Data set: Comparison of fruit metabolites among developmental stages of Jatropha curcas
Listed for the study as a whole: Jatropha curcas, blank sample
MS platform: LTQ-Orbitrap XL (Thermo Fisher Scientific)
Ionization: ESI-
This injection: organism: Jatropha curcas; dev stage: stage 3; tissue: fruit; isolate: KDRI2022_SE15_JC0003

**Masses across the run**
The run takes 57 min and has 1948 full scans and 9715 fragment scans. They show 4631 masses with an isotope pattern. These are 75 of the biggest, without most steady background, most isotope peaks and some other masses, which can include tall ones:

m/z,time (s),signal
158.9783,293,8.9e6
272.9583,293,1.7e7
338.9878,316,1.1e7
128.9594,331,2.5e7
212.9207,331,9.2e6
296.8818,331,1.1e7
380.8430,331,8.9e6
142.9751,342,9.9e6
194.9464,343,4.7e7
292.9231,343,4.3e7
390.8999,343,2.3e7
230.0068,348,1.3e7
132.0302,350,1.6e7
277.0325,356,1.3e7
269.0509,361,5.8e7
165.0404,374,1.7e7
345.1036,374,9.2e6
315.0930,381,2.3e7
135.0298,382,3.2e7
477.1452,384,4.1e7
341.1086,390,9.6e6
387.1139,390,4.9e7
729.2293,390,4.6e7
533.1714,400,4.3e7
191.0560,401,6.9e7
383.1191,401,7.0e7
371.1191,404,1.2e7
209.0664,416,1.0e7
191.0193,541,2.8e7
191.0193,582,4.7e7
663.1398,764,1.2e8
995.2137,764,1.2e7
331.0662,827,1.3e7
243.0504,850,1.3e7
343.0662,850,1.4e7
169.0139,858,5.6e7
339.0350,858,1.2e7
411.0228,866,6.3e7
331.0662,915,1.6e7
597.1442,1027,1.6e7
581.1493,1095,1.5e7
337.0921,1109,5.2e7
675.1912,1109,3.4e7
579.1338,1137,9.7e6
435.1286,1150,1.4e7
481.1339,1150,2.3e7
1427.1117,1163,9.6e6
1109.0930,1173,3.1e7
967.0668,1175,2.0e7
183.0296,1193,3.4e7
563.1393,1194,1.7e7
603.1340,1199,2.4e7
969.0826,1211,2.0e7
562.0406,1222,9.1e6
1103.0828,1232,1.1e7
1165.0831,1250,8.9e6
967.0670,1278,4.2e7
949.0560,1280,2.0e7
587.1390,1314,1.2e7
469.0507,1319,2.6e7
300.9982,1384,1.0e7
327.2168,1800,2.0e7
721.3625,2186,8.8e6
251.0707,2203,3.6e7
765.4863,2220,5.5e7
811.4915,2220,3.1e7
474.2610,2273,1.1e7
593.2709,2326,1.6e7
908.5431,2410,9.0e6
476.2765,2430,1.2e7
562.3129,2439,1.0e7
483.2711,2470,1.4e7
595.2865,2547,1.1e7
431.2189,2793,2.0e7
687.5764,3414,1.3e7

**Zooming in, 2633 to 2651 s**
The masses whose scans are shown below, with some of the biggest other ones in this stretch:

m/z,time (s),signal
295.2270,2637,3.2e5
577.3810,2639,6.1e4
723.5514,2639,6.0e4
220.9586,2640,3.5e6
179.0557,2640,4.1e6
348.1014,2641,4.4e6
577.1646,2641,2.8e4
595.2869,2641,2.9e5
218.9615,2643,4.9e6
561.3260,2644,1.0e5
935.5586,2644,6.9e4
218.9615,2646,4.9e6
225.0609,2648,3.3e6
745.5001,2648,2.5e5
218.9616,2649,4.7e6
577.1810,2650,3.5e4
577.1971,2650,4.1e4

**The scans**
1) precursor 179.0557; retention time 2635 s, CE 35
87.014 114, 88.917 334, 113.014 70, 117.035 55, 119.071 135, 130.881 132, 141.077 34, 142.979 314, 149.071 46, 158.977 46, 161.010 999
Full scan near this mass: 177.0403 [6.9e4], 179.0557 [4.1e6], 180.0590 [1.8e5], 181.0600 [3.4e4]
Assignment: Tentative composition C6H11O6-. This ion alone may not settle the call. Some main peaks are unassigned, so the spectrum may be mixed.

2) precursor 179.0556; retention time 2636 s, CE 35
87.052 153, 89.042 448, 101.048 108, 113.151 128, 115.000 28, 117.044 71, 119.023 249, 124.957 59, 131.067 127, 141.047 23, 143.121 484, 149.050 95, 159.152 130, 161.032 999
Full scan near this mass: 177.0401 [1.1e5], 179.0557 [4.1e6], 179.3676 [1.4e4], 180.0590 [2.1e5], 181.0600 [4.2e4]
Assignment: Tentative composition C6H11O6-. This ion alone may not settle the call. Some main peaks are unassigned, so the spectrum may be mixed.

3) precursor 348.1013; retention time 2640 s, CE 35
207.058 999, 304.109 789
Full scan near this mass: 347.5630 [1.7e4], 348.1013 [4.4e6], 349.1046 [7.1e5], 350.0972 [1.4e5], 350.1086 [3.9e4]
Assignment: [M-H]- of C16H19N3O4S; a weak lead is Ampicillin, CC1(C)SC2C(NC(=O)C(N)c3ccccc3)C(=O)N2C1C(=O)O or something close to it. A better scan would help confirm this. (p = 0.56).
Peaks: 207.058: C13H7N2O-

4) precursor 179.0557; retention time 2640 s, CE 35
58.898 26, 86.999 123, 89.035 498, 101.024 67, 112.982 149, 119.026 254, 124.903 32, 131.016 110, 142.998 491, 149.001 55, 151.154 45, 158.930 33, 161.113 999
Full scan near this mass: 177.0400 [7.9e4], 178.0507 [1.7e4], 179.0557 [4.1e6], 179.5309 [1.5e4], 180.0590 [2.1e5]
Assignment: Tentative composition C6H11O6-. This ion alone may not settle the call. Some main peaks are unassigned, so the spectrum may be mixed.

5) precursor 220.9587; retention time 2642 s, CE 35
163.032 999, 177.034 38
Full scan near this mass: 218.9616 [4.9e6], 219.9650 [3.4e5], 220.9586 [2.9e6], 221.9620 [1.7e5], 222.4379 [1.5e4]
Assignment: Tentative composition C8H5Cl2O3-. What was isolated is the M+2 isotope of that ion.

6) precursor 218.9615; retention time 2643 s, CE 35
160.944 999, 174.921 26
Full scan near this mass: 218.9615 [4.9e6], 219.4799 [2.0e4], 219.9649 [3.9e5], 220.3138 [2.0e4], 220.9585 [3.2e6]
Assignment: Tentative composition C8H5Cl2O3-. A better scan would help confirm this. Some main peaks are unassigned, so the spectrum may be mixed.

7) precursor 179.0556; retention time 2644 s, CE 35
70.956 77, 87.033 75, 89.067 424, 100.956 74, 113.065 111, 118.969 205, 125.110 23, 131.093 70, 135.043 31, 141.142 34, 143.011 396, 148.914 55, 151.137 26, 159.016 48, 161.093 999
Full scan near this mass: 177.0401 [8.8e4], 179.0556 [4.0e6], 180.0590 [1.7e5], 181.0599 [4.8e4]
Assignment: Tentative composition C6H11O6-. This ion alone may not settle the call. Some main peaks are unassigned, so the spectrum may be mixed.

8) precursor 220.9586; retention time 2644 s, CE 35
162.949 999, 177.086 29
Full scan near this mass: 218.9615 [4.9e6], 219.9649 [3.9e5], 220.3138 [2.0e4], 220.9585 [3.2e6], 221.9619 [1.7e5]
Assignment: The ion is C8H5Cl2O3-. What was isolated is the M+2 isotope of that ion.

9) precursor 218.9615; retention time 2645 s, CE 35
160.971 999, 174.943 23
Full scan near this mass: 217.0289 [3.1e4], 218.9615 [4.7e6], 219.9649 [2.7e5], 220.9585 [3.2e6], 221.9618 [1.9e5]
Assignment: Tentative composition C8H5Cl2O3-. Some main peaks are unassigned, so the spectrum may be mixed.

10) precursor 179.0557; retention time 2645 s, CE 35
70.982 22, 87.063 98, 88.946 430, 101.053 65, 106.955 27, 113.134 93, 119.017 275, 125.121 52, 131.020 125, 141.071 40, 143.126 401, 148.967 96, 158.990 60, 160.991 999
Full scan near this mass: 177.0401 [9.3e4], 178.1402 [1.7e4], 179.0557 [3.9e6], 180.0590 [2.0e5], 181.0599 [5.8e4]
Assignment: Tentative composition C6H11O6-. This ion alone may not settle the call. Some main peaks are unassigned, so the spectrum may be mixed.

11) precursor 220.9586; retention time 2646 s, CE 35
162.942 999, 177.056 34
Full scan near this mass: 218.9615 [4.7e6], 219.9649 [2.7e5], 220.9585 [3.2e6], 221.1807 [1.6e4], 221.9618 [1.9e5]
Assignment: Tentative composition C8H5Cl2O3-. What was isolated is the M+2 isotope of that ion.

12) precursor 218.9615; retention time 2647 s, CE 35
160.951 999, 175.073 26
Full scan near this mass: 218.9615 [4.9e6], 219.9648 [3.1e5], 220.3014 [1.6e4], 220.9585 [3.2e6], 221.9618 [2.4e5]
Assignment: The ion is C8H5Cl2O3-. A better scan would help confirm this. Some main peaks are unassigned, so the spectrum may be mixed.

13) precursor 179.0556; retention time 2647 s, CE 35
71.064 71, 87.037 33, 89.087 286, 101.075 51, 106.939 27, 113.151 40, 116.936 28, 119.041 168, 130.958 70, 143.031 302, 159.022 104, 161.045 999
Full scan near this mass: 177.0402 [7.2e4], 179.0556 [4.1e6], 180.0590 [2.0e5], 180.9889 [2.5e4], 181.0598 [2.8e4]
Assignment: Tentative composition C6H11O6-. (p = 0.55).
Peaks: 161.045: C6H9O5- (loss of H2O)
Possible structures for C6H12O6 [M-H]- (probability): 2-deoxy-gluconic acid, O=C(O)CC(O)C(O)C(O)CO (8%); cyclohexane-1,1,3,3,5,5-hexol, OC1(O)CC(O)(O)CC(O)(O)C1 (4%); cyclohexane-1,1,2,2,3,3-hexol, OC1(O)CCCC(O)(O)C1(O)O (in silico) (4%); something else (84%)

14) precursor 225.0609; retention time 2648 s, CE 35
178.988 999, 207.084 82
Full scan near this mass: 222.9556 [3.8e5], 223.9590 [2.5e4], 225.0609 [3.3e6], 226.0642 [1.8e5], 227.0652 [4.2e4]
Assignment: Tentative composition C7H13O8-. A better scan would help confirm this. Some main peaks are unassigned, so the spectrum may be mixed.

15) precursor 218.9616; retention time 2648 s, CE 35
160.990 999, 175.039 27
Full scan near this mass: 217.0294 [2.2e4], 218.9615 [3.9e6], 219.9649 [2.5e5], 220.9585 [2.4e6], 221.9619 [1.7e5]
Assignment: The ion is C8H5Cl2O3-. A better scan would help confirm this. Some main peaks are unassigned, so the spectrum may be mixed.

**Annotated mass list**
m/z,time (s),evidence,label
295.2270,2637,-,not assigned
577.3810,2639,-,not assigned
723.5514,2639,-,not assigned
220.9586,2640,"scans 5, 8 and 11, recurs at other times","perhaps an isotope peak of C8H5Cl2O3- (perhaps background, or a peak's tail)"
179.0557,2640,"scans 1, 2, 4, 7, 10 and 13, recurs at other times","tentatively C6H11O6- (the spectrum may be mixed) (perhaps background, or a peak's tail)"
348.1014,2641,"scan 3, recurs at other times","tentatively Ampicillin or an isomer, C16H19N3O4S [M-H]- (perhaps background, or a peak's tail)"
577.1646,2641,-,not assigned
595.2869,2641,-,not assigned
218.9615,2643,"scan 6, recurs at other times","tentatively C8H5Cl2O3- (the spectrum may be mixed) (perhaps background, or a peak's tail)"
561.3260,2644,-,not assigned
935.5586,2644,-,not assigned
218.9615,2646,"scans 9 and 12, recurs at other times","tentatively C8H5Cl2O3- (the spectrum may be mixed) (perhaps background, or a peak's tail)"
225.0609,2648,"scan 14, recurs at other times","tentatively C7H13O8- (the spectrum may be mixed) (perhaps background, or a peak's tail)"
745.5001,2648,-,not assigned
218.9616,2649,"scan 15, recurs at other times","probably C8H5Cl2O3- (the spectrum may be mixed) (perhaps background, or a peak's tail)"
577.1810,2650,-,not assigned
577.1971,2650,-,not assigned